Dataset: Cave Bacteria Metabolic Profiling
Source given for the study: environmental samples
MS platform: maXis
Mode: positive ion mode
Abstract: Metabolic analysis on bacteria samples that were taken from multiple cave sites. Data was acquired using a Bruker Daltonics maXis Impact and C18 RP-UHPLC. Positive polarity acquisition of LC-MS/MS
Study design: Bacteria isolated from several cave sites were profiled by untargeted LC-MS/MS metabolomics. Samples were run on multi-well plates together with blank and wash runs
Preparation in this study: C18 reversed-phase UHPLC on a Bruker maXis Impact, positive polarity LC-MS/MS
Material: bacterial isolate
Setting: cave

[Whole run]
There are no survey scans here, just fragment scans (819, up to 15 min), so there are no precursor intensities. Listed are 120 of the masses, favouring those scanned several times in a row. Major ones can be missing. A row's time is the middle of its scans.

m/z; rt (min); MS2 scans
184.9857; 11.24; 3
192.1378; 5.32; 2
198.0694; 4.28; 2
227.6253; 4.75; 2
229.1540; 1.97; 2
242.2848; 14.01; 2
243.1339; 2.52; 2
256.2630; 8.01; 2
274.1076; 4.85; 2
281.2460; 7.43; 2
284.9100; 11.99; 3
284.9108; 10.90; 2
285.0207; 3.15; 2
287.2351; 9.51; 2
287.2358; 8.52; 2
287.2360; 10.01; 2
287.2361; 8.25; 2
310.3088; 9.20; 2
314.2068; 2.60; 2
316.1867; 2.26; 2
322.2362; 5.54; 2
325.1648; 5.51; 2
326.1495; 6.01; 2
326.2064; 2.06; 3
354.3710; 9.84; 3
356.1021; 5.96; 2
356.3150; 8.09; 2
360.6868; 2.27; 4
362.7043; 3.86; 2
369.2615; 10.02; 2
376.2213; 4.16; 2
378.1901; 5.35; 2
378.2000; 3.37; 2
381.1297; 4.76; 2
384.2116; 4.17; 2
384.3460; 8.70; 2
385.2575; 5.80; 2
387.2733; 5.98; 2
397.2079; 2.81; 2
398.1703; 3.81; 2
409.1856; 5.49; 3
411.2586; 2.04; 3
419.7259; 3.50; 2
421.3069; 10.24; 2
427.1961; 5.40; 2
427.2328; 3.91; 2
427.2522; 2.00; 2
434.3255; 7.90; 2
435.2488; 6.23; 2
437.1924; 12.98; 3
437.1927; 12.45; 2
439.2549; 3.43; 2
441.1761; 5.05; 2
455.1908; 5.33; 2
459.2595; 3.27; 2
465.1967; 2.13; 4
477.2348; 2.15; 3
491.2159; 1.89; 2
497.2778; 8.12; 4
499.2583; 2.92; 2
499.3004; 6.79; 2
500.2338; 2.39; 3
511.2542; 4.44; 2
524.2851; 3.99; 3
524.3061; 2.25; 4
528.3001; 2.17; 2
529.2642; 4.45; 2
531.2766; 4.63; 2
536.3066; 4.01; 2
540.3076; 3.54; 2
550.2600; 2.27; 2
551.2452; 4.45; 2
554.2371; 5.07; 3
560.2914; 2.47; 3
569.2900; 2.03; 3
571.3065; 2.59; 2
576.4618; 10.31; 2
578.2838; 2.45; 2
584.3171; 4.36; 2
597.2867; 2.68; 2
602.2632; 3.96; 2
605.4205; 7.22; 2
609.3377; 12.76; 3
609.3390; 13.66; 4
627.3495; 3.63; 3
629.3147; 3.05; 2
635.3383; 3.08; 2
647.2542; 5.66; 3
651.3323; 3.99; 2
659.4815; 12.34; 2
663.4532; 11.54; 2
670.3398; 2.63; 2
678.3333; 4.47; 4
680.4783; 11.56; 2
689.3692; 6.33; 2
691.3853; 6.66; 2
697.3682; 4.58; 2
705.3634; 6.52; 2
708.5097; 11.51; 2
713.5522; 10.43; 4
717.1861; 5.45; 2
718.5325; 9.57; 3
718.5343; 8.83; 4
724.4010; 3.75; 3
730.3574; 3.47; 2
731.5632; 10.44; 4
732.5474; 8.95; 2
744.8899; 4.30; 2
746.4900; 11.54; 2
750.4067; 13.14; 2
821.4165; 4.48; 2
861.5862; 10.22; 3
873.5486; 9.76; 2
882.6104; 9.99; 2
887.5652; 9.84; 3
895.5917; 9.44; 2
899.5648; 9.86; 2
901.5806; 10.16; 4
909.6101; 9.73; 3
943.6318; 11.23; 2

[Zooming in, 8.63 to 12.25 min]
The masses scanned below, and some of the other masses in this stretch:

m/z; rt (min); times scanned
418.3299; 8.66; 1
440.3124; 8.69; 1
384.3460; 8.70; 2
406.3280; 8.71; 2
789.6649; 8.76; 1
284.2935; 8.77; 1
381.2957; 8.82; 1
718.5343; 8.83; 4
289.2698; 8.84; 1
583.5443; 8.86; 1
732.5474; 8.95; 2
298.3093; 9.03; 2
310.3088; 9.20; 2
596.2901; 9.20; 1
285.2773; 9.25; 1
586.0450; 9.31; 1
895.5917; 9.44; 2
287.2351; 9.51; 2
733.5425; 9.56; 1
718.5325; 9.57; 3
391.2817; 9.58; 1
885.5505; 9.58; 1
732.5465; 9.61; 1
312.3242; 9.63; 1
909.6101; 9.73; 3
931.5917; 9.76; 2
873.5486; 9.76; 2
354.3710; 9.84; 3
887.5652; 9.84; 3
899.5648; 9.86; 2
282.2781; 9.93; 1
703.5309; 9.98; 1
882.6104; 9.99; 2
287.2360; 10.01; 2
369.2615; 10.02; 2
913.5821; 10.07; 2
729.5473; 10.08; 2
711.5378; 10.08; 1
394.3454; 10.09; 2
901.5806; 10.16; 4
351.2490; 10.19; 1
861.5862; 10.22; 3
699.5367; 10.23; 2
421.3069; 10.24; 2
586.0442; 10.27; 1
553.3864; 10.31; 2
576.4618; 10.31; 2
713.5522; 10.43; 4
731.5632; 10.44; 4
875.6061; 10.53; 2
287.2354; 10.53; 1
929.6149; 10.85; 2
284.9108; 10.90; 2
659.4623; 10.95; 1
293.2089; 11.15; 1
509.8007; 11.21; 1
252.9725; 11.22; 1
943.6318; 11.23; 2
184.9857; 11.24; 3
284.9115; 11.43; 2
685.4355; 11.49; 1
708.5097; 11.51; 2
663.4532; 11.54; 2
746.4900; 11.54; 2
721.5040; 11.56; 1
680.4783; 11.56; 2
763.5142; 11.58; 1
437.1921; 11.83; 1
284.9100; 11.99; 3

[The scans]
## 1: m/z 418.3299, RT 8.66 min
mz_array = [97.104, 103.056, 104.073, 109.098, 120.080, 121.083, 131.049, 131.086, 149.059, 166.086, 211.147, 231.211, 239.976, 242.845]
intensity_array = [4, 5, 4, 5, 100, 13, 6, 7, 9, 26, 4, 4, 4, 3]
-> Level 3: C26H43NO3 | [M+H]+ | Phe-C17:0 or isomer | CCCCCCCCCCCCCCCCC(=O)NC(Cc1ccccc1)C(=O)O Chain isomers are possible.
Peak assignments: 120.080 = C8H10N+ | 131.049 = C9H7O+ | 149.059 = C9H9O2+ | 166.086 = C9H12NO2+

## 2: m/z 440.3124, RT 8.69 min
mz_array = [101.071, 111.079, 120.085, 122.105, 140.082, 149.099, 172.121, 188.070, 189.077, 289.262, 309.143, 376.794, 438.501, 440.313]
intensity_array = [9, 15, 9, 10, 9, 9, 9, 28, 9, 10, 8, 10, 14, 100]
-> Elutes with scan 1, and the two masses fit one molecule, C26H43NO3, as [M+H]+ there and [M+Na]+ here. The ion is then C26H43NNaO3+.

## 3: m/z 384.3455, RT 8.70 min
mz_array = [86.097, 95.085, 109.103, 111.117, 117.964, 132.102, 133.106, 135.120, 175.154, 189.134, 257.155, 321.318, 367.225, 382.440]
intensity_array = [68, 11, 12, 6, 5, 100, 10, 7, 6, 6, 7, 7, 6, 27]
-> Likely formula C23H45NO3 ([M+H]+, ion C23H46NO3+). (p = 0.95).
Peak assignments: 86.097 = C5H12N+ | 95.085 = C7H11+ | 109.103 = C8H13+ | 111.117 = C8H15+ | 132.102 = C6H14NO2+ | 321.318 = C22H41O+ (CH5NO2 lost)

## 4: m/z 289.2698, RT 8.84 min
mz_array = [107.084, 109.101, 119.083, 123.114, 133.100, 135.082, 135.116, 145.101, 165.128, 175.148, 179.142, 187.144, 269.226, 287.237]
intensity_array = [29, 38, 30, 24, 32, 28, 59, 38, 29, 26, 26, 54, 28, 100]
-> Unknown.

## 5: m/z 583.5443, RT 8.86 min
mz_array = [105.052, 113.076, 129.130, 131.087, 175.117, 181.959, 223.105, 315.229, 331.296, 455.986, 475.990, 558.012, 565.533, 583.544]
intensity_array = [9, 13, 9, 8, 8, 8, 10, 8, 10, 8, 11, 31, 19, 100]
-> Mass differences fit H2O to 565.533.

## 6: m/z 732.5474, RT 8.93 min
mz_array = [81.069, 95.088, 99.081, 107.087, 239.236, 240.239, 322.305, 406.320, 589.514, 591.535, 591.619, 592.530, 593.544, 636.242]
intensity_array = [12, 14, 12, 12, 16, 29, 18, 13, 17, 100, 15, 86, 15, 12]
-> Best ion formula, uncertain: C40H79NO8P+. (p = 0.58).
Peak assignments: 81.069 = C6H9+ | 99.081 = C6H11O+ | 107.087 = C8H11+ | 239.236 = C16H31O+ | 591.535 = C38H71O4+ | 592.530 = C37H70NO4+

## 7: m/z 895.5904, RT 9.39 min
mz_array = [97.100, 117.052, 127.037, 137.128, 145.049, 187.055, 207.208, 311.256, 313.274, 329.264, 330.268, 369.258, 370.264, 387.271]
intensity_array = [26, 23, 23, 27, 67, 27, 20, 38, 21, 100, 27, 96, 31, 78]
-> Small ions: 97.100 C7H13+.

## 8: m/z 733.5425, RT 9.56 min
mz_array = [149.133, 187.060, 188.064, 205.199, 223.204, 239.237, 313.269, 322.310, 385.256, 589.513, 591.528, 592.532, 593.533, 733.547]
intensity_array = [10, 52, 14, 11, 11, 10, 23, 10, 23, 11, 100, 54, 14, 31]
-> No confident match or formula.

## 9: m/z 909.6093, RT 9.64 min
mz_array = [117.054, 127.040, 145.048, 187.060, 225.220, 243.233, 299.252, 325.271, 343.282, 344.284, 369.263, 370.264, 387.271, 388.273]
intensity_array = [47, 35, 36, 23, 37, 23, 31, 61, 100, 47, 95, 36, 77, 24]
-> Small ions: 117.054 C5H9O3+.

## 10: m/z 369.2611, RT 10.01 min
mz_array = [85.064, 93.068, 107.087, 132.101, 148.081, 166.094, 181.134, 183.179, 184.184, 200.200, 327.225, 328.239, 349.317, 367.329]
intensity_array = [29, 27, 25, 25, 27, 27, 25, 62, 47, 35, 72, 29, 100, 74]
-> Small ions: 107.087 C8H11+.

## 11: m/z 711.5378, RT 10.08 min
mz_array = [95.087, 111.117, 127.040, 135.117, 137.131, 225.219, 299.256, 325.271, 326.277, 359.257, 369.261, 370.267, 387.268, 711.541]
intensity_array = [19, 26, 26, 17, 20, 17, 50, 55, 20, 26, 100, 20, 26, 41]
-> Small ions: 111.117 C8H15+, 95.087 C7H11+.

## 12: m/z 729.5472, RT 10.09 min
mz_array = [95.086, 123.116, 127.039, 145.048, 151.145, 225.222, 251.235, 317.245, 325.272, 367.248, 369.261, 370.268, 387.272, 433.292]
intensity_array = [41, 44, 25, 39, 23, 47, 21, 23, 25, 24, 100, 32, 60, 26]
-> Small ions: 95.086 C7H11+. Formula candidates: C48H73O5+ 0.19.

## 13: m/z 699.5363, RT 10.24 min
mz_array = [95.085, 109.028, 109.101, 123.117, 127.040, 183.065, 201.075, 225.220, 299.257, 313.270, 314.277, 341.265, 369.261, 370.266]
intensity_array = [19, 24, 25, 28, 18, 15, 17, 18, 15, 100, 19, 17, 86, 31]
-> No confident match or formula.

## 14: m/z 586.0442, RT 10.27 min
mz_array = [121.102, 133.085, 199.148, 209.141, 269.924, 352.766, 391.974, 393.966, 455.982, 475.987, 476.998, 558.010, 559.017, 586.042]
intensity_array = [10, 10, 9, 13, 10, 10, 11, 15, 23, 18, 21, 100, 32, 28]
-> Mass differences fit C2H4 to 558.010. Small ions: 121.102 C9H13+.

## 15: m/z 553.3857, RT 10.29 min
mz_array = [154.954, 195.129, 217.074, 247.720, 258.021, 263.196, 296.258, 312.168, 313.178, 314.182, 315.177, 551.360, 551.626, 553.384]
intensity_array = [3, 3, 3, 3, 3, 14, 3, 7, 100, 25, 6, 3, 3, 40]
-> Best ion formula, uncertain: C30H58NaO5S+. (p = 0.71).
Ranked candidates for C30H58O5S [M+Na]+: Didodecyl 3,3'-sulphinylbispropionate, CCCCCCCCCCCCOC(=O)CC[S+]([O-])CCC(=O)OCCCCCCCCCCCC, p=0.37 | something else, p=0.63
Peak assignments: 263.196 = C15H28NaO2+ | 313.178 = C15H30NaO3S+ | 553.384 = precursor

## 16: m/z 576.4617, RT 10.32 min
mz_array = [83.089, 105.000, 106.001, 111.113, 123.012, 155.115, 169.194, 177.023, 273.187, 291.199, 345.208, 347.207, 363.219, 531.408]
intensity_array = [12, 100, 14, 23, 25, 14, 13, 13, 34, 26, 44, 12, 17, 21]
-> Likely formula C32H62O5S ([M+NH4]+, ion C32H66NO5S+). A better scan would help confirm this. (p = 0.91).
Peak assignments: 105.000 = C3H5O2S+ | 123.012 = C3H7O3S+ | 169.194 = C12H25+ | 177.023 = C6H9O4S+ | 291.199 = C15H31O3S+ | 363.219 = C18H35O5S+ | 531.408 = C30H59O5S+ (C2H7N lost)

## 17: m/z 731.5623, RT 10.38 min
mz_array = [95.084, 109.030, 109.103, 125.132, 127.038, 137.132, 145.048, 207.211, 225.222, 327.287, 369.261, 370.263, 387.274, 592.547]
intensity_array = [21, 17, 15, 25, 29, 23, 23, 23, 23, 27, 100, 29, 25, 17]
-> Best ion formula, uncertain: C41H79O10+. (p = 0.79).
Peak assignments: 95.084 = C7H11+ | 109.030 = C6H5O2+ | 109.103 = C8H13+ | 125.132 = C9H17+ | 127.038 = C6H7O3+ | 137.132 = C10H17+ | 145.048 = C6H9O4+ | 207.211 = C15H27+ | 225.222 = C15H29O+ | 327.287 = C20H39O3+ | 387.274 = C21H39O6+

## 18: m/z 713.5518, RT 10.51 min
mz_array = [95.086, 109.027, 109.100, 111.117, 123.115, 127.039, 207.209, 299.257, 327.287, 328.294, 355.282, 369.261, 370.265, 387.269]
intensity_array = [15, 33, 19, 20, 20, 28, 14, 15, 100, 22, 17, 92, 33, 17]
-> Best ion formula, uncertain: C41H77O9+. This ion alone may not settle the call. (p = 0.69).
Peak assignments: 95.086 = C7H11+ | 109.027 = C6H5O2+ | 109.100 = C8H13+ | 111.117 = C8H15+ | 123.115 = C9H15+ | 127.039 = C6H7O3+ | 207.209 = C15H27+ | 299.257 = C18H35O3+ | 327.287 = C20H39O3+ | 355.282 = C21H39O4+ | 387.269 = C28H35O+

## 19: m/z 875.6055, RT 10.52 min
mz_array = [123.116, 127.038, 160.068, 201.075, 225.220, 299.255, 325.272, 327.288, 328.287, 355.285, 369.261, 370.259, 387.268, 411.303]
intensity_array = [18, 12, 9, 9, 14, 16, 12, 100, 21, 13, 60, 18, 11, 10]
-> Best ion formula, uncertain: C47H87O14+. (p = 0.58).
Peak assignments: 123.116 = C9H15+ | 127.038 = C6H7O3+ | 201.075 = C9H13O5+ | 225.220 = C15H29O+ | 299.255 = C18H35O3+ | 325.272 = C20H37O3+ | 327.288 = C20H39O3+ | 355.285 = C21H39O4+ | 387.268 = C28H35O+ | 411.303 = C31H39+

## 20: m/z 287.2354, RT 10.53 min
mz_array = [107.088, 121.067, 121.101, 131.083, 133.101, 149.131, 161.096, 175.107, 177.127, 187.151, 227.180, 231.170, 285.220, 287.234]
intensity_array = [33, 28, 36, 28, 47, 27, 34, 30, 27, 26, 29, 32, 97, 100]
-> Best ion formula, uncertain: C20H31O+.

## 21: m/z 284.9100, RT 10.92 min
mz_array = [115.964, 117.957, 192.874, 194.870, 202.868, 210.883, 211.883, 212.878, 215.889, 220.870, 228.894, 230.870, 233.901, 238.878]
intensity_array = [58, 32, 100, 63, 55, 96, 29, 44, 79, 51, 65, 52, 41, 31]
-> Likely inorganic or metal-containing ion. A better scan would help confirm this. (p = 0.78)

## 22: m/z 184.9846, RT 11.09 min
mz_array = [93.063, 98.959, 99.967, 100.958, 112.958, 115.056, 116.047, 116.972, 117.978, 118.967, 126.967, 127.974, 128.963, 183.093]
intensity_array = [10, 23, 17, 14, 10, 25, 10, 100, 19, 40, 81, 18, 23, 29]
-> Likely inorganic or metal-containing ion. A better scan would help confirm this. (p = 0.78)

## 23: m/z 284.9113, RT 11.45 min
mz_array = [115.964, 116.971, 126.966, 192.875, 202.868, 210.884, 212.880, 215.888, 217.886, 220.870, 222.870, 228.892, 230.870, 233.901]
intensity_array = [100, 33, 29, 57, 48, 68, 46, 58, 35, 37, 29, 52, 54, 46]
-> Likely inorganic or metal-containing ion. (p = 0.80)

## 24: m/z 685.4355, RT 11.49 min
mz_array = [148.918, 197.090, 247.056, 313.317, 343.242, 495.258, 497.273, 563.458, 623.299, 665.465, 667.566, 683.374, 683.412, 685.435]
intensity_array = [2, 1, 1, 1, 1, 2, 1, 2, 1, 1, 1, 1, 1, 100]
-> Best ion formula, uncertain: C42H63NaO4P+. This ion alone may not settle the call.

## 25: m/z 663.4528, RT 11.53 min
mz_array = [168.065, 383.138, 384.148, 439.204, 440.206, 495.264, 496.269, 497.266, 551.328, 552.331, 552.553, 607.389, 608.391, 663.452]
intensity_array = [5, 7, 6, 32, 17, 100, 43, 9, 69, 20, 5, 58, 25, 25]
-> Putatively Tris(2,4-di-tert-butylphenyl)phosphate (C42H63O4P, [M+H]+): CC(C)(C)c1ccc(OP(=O)(Oc2ccc(C(C)(C)C)cc2C(C)(C)C)Oc2ccc(C(C)(C)C)cc2C(C)(C)C)c(C(C)(C)C)c1.
Peak assignments: 383.138 = C22H24O4P+ | 439.204 = C26H32O4P+ | 495.264 = C30H40O4P+ | 551.328 = C34H48O4P+ | 607.389 = C38H56O4P+ (C4H8 lost) | 663.452 = precursor

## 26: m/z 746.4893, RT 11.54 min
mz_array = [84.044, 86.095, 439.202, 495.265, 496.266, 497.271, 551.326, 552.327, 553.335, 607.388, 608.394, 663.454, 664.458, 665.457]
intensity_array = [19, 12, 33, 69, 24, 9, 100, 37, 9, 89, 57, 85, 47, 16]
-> Small ions: 86.095 C5H12N+.

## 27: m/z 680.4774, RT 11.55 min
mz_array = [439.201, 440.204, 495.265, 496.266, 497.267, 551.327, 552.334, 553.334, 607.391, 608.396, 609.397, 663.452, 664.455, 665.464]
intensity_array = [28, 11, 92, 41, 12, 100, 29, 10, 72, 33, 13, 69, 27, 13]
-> Elutes with scan 25, and the two masses fit one molecule, C42H63O4P, as [M+H]+ there and [M+NH4]+ here. So this ion is probably C42H67NO4P+.
Peak assignments: 439.201 = C26H32O4P+ | 495.265 = C30H40O4P+ | 551.327 = C34H48O4P+ | 607.391 = C38H56O4P+ (C4H11N lost) | 663.452 = C42H64O4P+ (NH3 lost)

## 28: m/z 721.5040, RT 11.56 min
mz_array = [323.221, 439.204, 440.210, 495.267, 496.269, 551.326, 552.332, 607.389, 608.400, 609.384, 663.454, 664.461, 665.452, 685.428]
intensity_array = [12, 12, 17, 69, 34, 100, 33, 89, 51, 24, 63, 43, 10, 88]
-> Best ion formula, uncertain: C44H70N2O4P+. This ion alone may not settle the call. (p = 0.82).
Peak assignments: 439.204 = C26H32O4P+ | 495.267 = C30H40O4P+ | 551.326 = C34H48O4P+ | 607.389 = C38H56O4P+ | 609.384 = C36H54N2O4P+ | 663.454 = C42H64O4P+ (C2H6N2 lost)

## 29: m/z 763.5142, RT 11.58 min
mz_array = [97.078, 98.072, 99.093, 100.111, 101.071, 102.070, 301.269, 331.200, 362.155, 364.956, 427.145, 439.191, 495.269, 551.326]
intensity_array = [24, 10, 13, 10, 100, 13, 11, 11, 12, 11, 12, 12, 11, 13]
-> Small ions: 101.071 C4H9N2O+, 100.111 C6H14N+, 99.093 C5H11N2+.

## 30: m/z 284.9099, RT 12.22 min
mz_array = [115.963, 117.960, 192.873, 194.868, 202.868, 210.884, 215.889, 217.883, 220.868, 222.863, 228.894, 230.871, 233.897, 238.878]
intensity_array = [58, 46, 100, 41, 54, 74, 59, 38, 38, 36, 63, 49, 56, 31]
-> Likely inorganic or metal-containing ion. A better scan would help confirm this. (p = 0.76)

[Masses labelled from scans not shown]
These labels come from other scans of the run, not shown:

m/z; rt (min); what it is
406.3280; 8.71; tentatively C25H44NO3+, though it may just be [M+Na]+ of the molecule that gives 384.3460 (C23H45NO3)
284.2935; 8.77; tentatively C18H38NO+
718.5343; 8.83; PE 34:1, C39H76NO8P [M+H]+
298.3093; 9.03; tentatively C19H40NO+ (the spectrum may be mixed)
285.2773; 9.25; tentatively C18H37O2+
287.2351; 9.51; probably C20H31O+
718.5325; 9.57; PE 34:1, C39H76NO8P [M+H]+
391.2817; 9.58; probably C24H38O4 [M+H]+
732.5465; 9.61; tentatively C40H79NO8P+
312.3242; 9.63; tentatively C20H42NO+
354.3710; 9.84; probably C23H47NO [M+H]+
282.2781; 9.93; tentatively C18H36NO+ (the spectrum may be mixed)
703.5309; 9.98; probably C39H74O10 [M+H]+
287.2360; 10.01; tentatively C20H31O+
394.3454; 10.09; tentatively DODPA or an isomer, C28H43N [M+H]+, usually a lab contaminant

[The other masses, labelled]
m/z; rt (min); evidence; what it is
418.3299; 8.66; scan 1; tentatively Phe-C17:0 or an isomer, C26H43NO3 [M+H]+
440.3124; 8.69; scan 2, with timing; probably [M+Na]+ of the molecule that gives 418.3299 (tentatively Phe-C17:0 or an isomer)
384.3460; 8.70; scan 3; probably C23H45NO3 [M+H]+
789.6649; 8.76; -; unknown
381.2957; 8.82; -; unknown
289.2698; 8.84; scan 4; unknown
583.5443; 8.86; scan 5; unknown
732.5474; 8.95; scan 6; tentatively C40H79NO8P+
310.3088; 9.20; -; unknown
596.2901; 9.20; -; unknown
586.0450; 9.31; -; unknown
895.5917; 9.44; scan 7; unknown
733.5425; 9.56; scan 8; unknown
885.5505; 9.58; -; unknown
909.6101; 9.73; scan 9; unknown
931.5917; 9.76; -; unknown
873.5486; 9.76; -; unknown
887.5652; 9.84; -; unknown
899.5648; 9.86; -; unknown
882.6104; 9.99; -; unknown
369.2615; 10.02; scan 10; unknown
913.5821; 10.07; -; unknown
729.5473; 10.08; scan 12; unknown
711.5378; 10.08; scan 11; unknown
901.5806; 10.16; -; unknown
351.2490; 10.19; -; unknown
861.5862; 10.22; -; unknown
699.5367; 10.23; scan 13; unknown
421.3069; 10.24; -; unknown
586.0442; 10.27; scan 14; unknown
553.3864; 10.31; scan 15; tentatively C30H58NaO5S+
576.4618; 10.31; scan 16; probably C32H62O5S [M+NH4]+
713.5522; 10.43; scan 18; tentatively C41H77O9+
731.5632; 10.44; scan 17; tentatively C41H79O10+
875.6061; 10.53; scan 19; tentatively C47H87O14+
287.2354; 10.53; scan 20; tentatively C20H31O+
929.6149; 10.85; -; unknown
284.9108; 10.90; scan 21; probably an inorganic or metal-containing ion
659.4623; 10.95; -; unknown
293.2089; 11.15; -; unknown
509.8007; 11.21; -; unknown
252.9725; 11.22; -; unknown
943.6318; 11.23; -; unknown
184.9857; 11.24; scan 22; probably an inorganic or metal-containing ion
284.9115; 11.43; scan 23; probably an inorganic or metal-containing ion
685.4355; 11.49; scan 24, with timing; probably [M+Na]+ of the molecule that gives 663.4532 (putatively Tris(2,4-di-tert-butylphenyl)phosphate), usually a lab contaminant
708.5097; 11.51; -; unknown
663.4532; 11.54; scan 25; putatively Tris(2,4-di-tert-butylphenyl)phosphate, C42H63O4P [M+H]+, usually a lab contaminant
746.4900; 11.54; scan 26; unknown
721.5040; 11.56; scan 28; tentatively C44H70N2O4P+
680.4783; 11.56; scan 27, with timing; probably [M+NH4]+ of the molecule that gives 663.4532 (putatively Tris(2,4-di-tert-butylphenyl)phosphate), usually a lab contaminant
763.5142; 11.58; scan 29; unknown
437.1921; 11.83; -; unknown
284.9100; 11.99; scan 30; probably an inorganic or metal-containing ion

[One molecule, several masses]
- At 8.66 min, 2 masses probably come from one molecule, tentatively Phe-C17:0 or an isomer (C26H43NO3): 418.3299 [M+H]+ and 440.3124 [M+Na]+.
- At 11.54 min, 3 masses probably come from one molecule, putatively Tris(2,4-di-tert-butylphenyl)phosphate (C42H63O4P), usually a lab contaminant: 663.4532 [M+H]+, 685.4355 [M+Na]+ and 680.4783 [M+NH4]+.